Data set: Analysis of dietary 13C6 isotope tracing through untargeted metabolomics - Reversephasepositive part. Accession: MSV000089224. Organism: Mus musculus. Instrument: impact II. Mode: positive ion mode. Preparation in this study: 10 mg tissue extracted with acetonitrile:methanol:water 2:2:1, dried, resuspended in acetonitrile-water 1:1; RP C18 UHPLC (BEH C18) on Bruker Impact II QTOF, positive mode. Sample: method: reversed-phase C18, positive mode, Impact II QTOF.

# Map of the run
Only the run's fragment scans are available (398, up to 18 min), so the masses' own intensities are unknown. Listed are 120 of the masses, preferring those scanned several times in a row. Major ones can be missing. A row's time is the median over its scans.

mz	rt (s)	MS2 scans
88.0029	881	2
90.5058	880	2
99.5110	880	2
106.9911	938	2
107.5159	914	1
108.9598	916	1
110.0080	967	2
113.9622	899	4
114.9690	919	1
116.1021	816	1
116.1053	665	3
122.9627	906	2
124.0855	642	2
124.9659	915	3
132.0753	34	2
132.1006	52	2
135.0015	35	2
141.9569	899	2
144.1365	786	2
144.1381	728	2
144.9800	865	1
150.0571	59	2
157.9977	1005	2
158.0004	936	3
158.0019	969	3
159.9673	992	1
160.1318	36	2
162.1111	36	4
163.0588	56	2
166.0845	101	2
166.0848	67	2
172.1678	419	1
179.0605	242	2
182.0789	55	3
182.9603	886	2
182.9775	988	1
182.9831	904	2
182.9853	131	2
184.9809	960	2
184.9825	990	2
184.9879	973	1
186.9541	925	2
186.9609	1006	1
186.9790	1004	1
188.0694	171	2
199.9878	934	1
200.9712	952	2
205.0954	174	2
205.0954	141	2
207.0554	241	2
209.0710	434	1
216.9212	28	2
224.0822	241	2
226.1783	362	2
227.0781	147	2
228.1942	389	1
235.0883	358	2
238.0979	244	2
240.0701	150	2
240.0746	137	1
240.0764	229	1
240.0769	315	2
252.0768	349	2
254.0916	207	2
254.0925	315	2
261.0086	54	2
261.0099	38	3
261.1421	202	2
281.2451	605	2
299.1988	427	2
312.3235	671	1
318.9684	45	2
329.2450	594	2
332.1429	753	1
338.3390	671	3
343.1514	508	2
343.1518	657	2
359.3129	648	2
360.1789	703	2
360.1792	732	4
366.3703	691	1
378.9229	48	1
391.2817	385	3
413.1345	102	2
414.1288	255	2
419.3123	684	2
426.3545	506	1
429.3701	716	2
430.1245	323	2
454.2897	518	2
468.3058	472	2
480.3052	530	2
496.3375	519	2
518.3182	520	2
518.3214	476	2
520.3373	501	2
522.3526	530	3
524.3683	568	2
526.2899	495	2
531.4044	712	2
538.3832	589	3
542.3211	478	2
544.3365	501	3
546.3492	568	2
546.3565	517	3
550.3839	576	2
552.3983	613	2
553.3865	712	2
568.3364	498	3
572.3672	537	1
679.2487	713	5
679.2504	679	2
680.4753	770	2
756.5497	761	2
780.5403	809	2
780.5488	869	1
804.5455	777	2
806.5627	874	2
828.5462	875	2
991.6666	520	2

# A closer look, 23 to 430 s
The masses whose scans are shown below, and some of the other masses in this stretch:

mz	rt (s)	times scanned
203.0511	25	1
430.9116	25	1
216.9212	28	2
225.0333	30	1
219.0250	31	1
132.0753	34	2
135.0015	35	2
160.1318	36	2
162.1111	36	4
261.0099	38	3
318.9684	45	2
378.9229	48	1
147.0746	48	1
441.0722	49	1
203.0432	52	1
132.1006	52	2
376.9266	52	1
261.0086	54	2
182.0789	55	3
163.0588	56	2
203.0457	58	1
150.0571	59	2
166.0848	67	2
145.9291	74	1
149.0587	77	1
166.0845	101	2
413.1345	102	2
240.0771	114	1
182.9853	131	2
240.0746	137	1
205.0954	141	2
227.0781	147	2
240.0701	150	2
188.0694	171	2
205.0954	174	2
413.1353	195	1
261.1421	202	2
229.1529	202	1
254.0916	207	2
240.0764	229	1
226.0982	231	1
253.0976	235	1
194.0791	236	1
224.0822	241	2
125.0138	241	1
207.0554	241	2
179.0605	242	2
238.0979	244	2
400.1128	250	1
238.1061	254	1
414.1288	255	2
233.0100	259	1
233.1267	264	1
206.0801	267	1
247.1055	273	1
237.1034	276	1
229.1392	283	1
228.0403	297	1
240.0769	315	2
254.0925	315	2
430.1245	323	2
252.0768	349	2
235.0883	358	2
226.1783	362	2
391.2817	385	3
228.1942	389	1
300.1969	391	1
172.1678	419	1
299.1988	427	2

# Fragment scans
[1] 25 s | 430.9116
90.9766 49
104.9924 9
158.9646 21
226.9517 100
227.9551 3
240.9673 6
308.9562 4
Likely salt cluster ion. Estimated probability 0.80.

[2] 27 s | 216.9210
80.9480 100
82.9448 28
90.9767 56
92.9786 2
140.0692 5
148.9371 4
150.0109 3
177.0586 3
Reads as salt cluster ion (C2O2ClF3Na3+). Estimated probability 0.97.

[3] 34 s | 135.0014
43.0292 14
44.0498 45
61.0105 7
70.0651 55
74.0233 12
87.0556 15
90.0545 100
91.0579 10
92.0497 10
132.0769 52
Unknown.

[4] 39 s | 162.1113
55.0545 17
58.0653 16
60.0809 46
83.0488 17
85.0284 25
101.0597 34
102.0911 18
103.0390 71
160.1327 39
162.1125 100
Ion formula C7H16NO3+; adduct and structure open. Estimated probability 1.00. Class: Organonitrogen compounds.
Peaks:
  55.0545: C4H7+
  58.0653: C3H8N+
  60.0809: C3H10N+
  83.0488: C5H7O+
  85.0284: C4H5O2+
  101.0597: C5H9O2+
  102.0911: C5H12NO+
  103.0390: C4H7O3+
  162.1125: C7H16NO3+ precursor

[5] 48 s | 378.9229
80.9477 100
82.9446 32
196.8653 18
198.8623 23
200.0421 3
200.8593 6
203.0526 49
Likely inorganic or metal-containing ion. Estimated probability 0.80.

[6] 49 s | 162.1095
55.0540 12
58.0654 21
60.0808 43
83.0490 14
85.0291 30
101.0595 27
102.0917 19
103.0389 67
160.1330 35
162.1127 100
Unassigned.

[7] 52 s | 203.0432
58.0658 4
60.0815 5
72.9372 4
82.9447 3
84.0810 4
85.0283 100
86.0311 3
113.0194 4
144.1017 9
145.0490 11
Small ions: 85.0283 C4H5O2+. Commonly read as 85.0283 (the acylcarnitine marker), though other structures fit.

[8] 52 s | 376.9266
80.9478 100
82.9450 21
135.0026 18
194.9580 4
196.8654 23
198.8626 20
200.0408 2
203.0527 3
Likely inorganic or metal-containing ion. Estimated probability 0.80.

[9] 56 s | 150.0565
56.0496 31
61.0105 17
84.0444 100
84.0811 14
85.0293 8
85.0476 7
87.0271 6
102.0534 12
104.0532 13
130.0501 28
Tentative composition C5H12NO2S+. Estimated probability 0.89.
Peaks:
  56.0496: C3H6N+
  61.0105: C2H5S+
  84.0444: C4H6NO+
  84.0811: C5H10N+
  85.0293: C4H5O2+
  87.0271: C4H7S+
  104.0532: C4H10NS+

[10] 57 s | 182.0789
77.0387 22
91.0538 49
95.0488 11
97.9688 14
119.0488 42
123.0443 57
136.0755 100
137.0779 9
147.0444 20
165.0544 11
C9H11NO3, seen as [M+H]+; assigned to Tyrosine, NC(Cc1ccc(O)cc1)C(=O)O. Estimated probability 0.91.
Candidates for C9H11NO3 [M+H]+, with the chance of each:
  Tyrosine, NC(Cc1ccc(O)cc1)C(=O)O: 0.91
  something else: 0.09
Peaks:
  77.0387: C6H5+ phenyl
  91.0538: C7H7+ benzyl/tropylium
  95.0488: C6H7O+
  119.0488: C8H7O+
  123.0443: C7H7O2+
  136.0755: C8H10NO+ tyrosine immonium
  147.0444: C9H7O2+
  165.0544: C9H9O3+

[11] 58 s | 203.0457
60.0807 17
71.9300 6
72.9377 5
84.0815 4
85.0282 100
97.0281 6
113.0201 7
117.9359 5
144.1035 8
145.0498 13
Small ions: 85.0282 C4H5O2+. Commonly read as 85.0282 (the acylcarnitine marker), though other structures fit.

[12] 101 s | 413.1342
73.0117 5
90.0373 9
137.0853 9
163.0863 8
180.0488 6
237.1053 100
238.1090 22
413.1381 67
Likely formula C18H24N2O7S ([M+H]+, ion C18H25N2O7S+). Estimated probability 0.76. Class: Organooxygen compounds.
Candidates for C18H24N2O7S [M+H]+, with the chance of each:
  Cc1cc(OC2OC(C(=O)O)C(O)C(O)C2O)cc(C)c1NC1=NCCCS1: 0.28
  Cc1ccc(OC2OC(C(=O)O)C(O)C(O)C2O)c(C)c1NC1=NCCCS1: 0.26
  something else: 0.46
Peaks:
  90.0373: C3H8NS+
  163.0863: C9H11N2O+
  237.1053: C12H17N2OS+
  413.1381: C18H25N2O7S+ precursor

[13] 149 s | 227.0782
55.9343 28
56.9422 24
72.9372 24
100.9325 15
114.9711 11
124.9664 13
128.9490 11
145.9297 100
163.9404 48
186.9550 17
Reads as iron adduct ion (FeC4H19N4O3+). Estimated probability 0.84.

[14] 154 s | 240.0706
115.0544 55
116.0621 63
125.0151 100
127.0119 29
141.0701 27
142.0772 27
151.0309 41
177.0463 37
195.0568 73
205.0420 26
Small ions: 115.0544 C9H7+.

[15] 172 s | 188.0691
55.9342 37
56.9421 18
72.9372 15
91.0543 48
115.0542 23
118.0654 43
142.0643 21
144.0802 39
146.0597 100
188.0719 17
Ion formula C11H10NO2+; adduct and structure open. Estimated probability 0.99.
Peaks:
  91.0543: C7H7+
  115.0542: C9H7+
  118.0654: C8H8N+
  142.0643: C10H8N+
  144.0802: C10H10N+
  146.0597: C9H8NO+
  188.0719: C11H10NO2+ precursor

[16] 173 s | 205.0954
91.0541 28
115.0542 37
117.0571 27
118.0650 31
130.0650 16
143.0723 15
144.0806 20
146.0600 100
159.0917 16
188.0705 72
[M+H]+ of Tryptophan (C11H12N2O2); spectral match. OC(=O)C(N)Cc1c[nH]c2ccccc12. Belongs to Organoheterocyclic compounds > Indoles and derivatives.
Peaks:
  91.0541: C7H7+
  115.0542: C9H7+
  117.0571: C8H7N+•
  118.0650: C8H8N+
  130.0650: C9H8N+ indolylmethyl (quinolinium)
  143.0723: C10H9N+•
  144.0806: C10H10N+
  146.0600: C9H8NO+
  159.0917: C10H11N2+ tryptophan immonium
  188.0705: C11H10NO2+

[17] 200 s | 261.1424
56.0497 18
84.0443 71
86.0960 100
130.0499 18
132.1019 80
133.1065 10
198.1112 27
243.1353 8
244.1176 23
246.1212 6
C11H20N2O5, seen as [M+H]+. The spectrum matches gamma-Glutamylleucine, CC(C)CC(NC(=O)CCC(N)C(=O)O)C(=O)O (MSI level 2). Regioisomers cannot be ruled out by MS2.
Peaks:
  56.0497: C3H6N+
  84.0443: C4H6NO+
  86.0960: C5H12N+
  130.0499: C5H8NO3+
  132.1019: C6H14NO2+
  198.1112: C10H16NO3+
  244.1176: C11H18NO5+

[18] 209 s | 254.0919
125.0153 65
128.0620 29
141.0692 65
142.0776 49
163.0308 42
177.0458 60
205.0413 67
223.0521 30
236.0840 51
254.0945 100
Likely formula C13H16ClNO2 ([M+H]+, ion C13H17ClNO2+). Estimated probability 0.92.
Candidates for C13H16ClNO2 [M+H]+, with the chance of each:
  Cyclohexanone, 2-(2-chlorophenyl)-6-hydroxy-2-(methylamino), CNC1(c2ccccc2Cl)CCCC(O)C1=O: 0.29
  CNC1(c2ccccc2Cl)CCC(O)CC1=O: 0.18
  4-Hydroxyketamine, CNC1(c2ccccc2Cl)CC(O)CCC1=O: 0.13
  something else: 0.40
Peaks:
  125.0153: C7H6Cl+
  128.0620: C10H8+•
  141.0692: C11H9+
  142.0776: C11H10+•
  163.0308: C10H8Cl+
  177.0458: C11H10Cl+
  205.0413: C12H10ClO+
  223.0521: C12H12ClO2+
  236.0840: C13H15ClNO+
  254.0945: C13H17ClNO2+ precursor

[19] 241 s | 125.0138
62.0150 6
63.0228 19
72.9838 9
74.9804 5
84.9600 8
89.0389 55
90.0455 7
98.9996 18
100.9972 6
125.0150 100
Ion formula C7H6Cl+; adduct and structure open. Estimated probability 0.99.
Peaks:
  63.0228: C5H3+
  72.9838: C3H2Cl+
  89.0389: C7H5+
  90.0455: C7H6+•
  98.9996: C5H4Cl+
  125.0150: C7H6Cl+ precursor

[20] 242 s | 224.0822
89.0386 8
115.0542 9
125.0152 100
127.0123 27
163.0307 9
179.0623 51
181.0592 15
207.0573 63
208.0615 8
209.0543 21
Ion formula C12H15ClNO+; adduct and structure open. Estimated probability 1.00.
Peaks:
  89.0386: C7H5+
  115.0542: C9H7+
  125.0152: C7H6Cl+
  163.0307: C10H8Cl+
  179.0623: C11H12Cl+
  207.0573: C12H12ClO+

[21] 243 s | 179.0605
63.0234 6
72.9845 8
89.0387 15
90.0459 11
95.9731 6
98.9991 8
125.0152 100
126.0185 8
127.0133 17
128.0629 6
Ion formula C11H12Cl+; adduct and structure open. Estimated probability 0.99. Class: Benzene and substituted derivatives. May be an in-source fragment.
Peaks:
  63.0234: C5H3+
  72.9845: C3H2Cl+
  89.0387: C7H5+
  90.0459: C7H6+•
  98.9991: C5H4Cl+
  125.0152: C7H6Cl+

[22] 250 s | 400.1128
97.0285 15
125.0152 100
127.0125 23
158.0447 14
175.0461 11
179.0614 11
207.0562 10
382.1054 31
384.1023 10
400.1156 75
Best formula C17H14FN7O4 as [M+H]+; not identified further.
Peaks:
  125.0152: C5H2FN2O+
  158.0447: C6H8NO4+
  175.0461: C4H7N4O4+
  179.0614: C9H8FN2O+
  382.1054: C17H13FN7O3+
  400.1156: C17H15FN7O4+ precursor

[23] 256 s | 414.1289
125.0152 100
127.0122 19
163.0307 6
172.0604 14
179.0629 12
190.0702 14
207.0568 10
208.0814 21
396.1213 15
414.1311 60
Likely formula C19H24ClNO7 ([M+H]+, ion C19H25ClNO7+). Estimated probability 0.74.
Peaks:
  125.0152: C7H6Cl+
  163.0307: C10H8Cl+
  172.0604: C7H10NO4+
  179.0629: C11H12Cl+
  190.0702: C7H12NO5+
  207.0568: C12H12ClO+
  208.0814: C7H14NO6+
  396.1213: C19H23ClNO6+
  414.1311: C19H25ClNO7+ precursor

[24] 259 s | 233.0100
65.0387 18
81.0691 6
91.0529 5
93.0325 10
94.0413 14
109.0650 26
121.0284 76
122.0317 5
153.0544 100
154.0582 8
Likely formula C8H8O6S ([M+H]+, ion C8H9O6S+). Estimated probability 0.71.
Peaks:
  65.0387: C5H5+
  81.0691: C6H9+
  93.0325: C6H5O+
  94.0413: C6H6O+•
  109.0650: C7H9O+
  121.0284: C7H5O2+
  153.0544: C8H9O3+

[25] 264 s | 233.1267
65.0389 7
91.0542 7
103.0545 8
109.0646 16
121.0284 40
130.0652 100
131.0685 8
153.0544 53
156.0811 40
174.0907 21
Tentative composition C13H17N2O2+. Estimated probability 0.76.
Peaks:
  65.0389: C5H5+
  91.0542: C7H7+
  103.0545: C8H7+
  109.0646: C7H9O+
  121.0284: C7H5O2+
  130.0652: C9H8N+
  156.0811: C11H10N+
  174.0907: C11H12NO+

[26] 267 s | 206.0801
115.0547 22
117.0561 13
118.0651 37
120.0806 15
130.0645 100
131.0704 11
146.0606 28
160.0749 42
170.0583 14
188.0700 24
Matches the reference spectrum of Indolelactic acid. Formula C11H11NO3, ion [M+H]+, structure O=C(O)C(O)Cc1c[nH]c2ccccc12. No standard was run, so an isomer is possible. Compound class: Organoheterocyclic compounds > Indoles and derivatives.
Peaks:
  115.0547: C9H7+
  118.0651: C8H8N+
  130.0645: C9H8N+ indolylmethyl (quinolinium)
  146.0606: C9H8NO+
  160.0749: C10H10NO+
  188.0700: C11H10NO2+

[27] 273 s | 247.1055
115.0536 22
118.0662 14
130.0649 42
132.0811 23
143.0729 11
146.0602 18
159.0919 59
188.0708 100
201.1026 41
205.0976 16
Neutral formula C13H14N2O3 ([M+H]+); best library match N-Acetyltryptophan, SMILES CC(=O)NC(Cc1c[nH]c2ccccc12)C(=O)O.
Peaks:
  115.0536: C9H7+
  130.0649: C9H8N+ indolylmethyl (quinolinium)
  132.0811: C9H10N+
  143.0729: C10H9N+•
  146.0602: C9H8NO+
  159.0919: C10H11N2+ tryptophan immonium
  188.0708: C11H10NO2+
  201.1026: C12H13N2O+
  205.0976: C11H13N2O2+

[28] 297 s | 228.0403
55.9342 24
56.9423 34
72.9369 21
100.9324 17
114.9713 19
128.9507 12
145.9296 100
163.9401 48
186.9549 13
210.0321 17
Likely inorganic or metal-containing ion. Estimated probability 0.80.

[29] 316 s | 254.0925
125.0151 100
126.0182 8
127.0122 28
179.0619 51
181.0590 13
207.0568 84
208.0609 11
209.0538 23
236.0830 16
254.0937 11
[M+H]+ of C13H16ClNO2; best candidate, uncertain: 2-(2-chlorophenyl)-2-[hydroxy(methyl)amino]cyclohexan-1-one, CN(O)C1(c2ccccc2Cl)CCCCC1=O. Estimated probability 0.53. Class: Benzene and substituted derivatives.
Candidates for C13H16ClNO2 [M+H]+, with the chance of each:
  2-(2-chlorophenyl)-2-[hydroxy(methyl)amino]cyclohexan-1-one, CN(O)C1(c2ccccc2Cl)CCCCC1=O: 0.53
  Cyclohexanone, 2-(2-chlorophenyl)-6-hydroxy-2-(methylamino), CNC1(c2ccccc2Cl)CCCC(O)C1=O: 0.14
  something else: 0.33
Peaks:
  125.0151: C7H6Cl+
  179.0619: C11H12Cl+
  207.0568: C12H12ClO+
  236.0830: C13H15ClNO+
  254.0937: C13H17ClNO2+ precursor

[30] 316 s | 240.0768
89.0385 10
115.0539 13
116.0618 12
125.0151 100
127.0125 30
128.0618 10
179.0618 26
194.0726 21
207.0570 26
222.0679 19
Likely formula C12H14ClNO2 ([M+H]+, ion C12H15ClNO2+). Estimated probability 0.95.
Candidates for C12H14ClNO2 [M+H]+, with the chance of each:
  O=C1CCCCC1(NO)c1ccccc1Cl (in silico): 0.19
  something else: 0.81
Peaks:
  89.0385: C7H5+
  115.0539: C9H7+
  116.0618: C9H8+•
  125.0151: C7H6Cl+
  179.0618: C11H12Cl+
  194.0726: C11H13ClN+
  222.0679: C12H13ClNO+

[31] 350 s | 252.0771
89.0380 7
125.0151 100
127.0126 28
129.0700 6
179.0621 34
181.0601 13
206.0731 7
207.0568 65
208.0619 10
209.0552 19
Ion formula C13H15ClNO2+; adduct and structure open. Estimated probability 1.00.
Peaks:
  89.0380: C7H5+
  125.0151: C7H6Cl+
  129.0700: C10H9+
  179.0621: C11H12Cl+
  206.0731: C12H13ClN+
  207.0568: C12H12ClO+

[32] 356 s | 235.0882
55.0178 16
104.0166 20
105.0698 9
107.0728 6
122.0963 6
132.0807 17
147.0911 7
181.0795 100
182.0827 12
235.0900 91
Likely formula C12H14N2OS ([M+H]+, ion C12H15N2OS+). Estimated probability 0.96. Class: Benzene and substituted derivatives.
Candidates for C12H14N2OS [M+H]+, with the chance of each:
  2-(2,6-dimethylphenyl)imino-1,3-thiazinan-4-one, Cc1cccc(C)c1N=C1NC(=O)CCS1: 0.49
  2-(2,4-dimethylphenyl)imino-1,3-thiazinan-4-one, Cc1ccc(N=C2NC(=O)CCS2)c(C)c1: 0.13
  something else: 0.38
Peaks:
  55.0178: C3H3O+
  104.0166: C3H6NOS+
  105.0698: C8H9+
  122.0963: C8H12N+
  132.0807: C9H10N+
  147.0911: C9H11N2+
  181.0795: C9H13N2S+
  235.0900: C12H15N2OS+ precursor

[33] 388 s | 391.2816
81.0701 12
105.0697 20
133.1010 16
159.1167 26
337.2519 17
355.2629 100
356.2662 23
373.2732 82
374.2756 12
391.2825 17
Ion formula C24H39O4+; adduct and structure open. Estimated probability 1.00. Class: Steroids and steroid derivatives.
Peaks:
  81.0701: C6H9+
  105.0697: C8H9+
  133.1010: C10H13+
  159.1167: C12H15+
  337.2519: C24H33O+
  355.2629: C24H35O2+
  373.2732: C24H37O3+
  391.2825: C24H39O4+ precursor

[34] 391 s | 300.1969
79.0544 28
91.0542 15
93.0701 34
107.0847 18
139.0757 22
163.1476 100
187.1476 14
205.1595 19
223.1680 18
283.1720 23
Ion formula C16H30NO2S+; adduct and structure open. Estimated probability 0.93.
Peaks:
  79.0544: C6H7+
  91.0542: C7H7+
  93.0701: C7H9+
  107.0847: C8H11+
  139.0757: C8H11O2+
  163.1476: C12H19+
  187.1476: C14H19+
  205.1595: C14H21O+
  223.1680: C14H23O2+
  283.1720: C16H27O2S+

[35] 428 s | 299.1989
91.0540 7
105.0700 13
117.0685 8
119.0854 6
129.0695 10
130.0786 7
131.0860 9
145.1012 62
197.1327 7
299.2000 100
Ion formula C20H27O2+; adduct and structure open. Estimated probability 1.00.
Peaks:
  91.0540: C7H7+
  105.0700: C8H9+
  119.0854: C9H11+
  129.0695: C10H9+
  130.0786: C10H10+•
  131.0860: C10H11+
  145.1012: C11H13+
  197.1327: C15H17+
  299.2000: C20H27O2+ precursor

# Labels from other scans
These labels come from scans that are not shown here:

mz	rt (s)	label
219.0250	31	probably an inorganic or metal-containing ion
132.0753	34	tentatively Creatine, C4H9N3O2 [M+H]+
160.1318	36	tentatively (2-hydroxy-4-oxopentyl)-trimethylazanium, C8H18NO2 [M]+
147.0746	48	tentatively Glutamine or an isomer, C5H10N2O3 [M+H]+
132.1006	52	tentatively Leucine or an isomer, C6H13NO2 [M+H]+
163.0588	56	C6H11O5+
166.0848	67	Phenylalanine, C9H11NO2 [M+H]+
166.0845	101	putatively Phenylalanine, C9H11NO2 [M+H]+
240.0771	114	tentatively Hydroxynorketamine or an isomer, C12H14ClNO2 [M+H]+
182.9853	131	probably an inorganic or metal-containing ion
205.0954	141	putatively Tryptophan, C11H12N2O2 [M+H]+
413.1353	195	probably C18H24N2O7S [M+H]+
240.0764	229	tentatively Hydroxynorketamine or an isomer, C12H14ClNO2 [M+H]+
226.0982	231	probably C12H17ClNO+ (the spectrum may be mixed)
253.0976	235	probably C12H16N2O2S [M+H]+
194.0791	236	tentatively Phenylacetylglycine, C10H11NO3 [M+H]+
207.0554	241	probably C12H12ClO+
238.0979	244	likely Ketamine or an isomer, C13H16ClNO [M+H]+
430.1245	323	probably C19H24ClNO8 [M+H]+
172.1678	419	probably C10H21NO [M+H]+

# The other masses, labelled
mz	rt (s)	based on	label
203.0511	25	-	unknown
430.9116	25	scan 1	probably a salt cluster ion
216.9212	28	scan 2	probably a salt cluster ion
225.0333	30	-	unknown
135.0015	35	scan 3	unknown
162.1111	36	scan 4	C7H16NO3+
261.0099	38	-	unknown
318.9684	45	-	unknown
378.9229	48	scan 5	probably an inorganic or metal-containing ion
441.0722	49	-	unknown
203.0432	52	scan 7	unknown
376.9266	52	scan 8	probably an inorganic or metal-containing ion
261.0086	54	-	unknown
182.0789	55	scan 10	Tyrosine, C9H11NO3 [M+H]+
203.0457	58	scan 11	unknown
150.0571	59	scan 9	tentatively C5H12NO2S+
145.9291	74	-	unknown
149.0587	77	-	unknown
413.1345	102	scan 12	probably C18H24N2O7S [M+H]+
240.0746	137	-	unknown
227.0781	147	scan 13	probably an iron adduct ion
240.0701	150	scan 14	unknown
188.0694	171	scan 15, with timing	probably [M+H-NH3]+ of the molecule that gives 205.0954 (putatively Tryptophan)
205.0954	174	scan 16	putatively Tryptophan, C11H12N2O2 [M+H]+
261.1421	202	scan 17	putatively gamma-Glutamylleucine or an isomer, C11H20N2O5 [M+H]+
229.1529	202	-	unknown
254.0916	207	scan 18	probably C13H16ClNO2 [M+H]+
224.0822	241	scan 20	C12H15ClNO+
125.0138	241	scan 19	C7H6Cl+
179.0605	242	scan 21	C11H12Cl+
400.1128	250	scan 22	probably C17H14FN7O4 [M+H]+
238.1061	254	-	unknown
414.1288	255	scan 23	probably C19H24ClNO7 [M+H]+
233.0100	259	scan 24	probably C8H8O6S [M+H]+
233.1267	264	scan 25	tentatively C13H17N2O2+
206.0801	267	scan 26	putatively Indolelactic acid, C11H11NO3 [M+H]+
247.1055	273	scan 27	putatively N-Acetyltryptophan, C13H14N2O3 [M+H]+
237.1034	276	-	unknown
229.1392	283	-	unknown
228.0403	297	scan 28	probably an inorganic or metal-containing ion
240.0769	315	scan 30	probably C12H14ClNO2 [M+H]+
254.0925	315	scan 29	tentatively 2-(2-chlorophenyl)-2-[hydroxy(methyl)amino]cyclohexan-1-one, C13H16ClNO2 [M+H]+
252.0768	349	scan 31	C13H15ClNO2+
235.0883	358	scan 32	probably C12H14N2OS [M+H]+
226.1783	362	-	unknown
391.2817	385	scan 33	C24H39O4+
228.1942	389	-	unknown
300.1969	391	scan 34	C16H30NO2S+
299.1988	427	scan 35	C20H27O2+

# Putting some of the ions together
- At 174 s, 2 masses probably come from one molecule, putatively Tryptophan (C11H12N2O2): 205.0954 [M+H]+ and 188.0694 [M+H-NH3]+.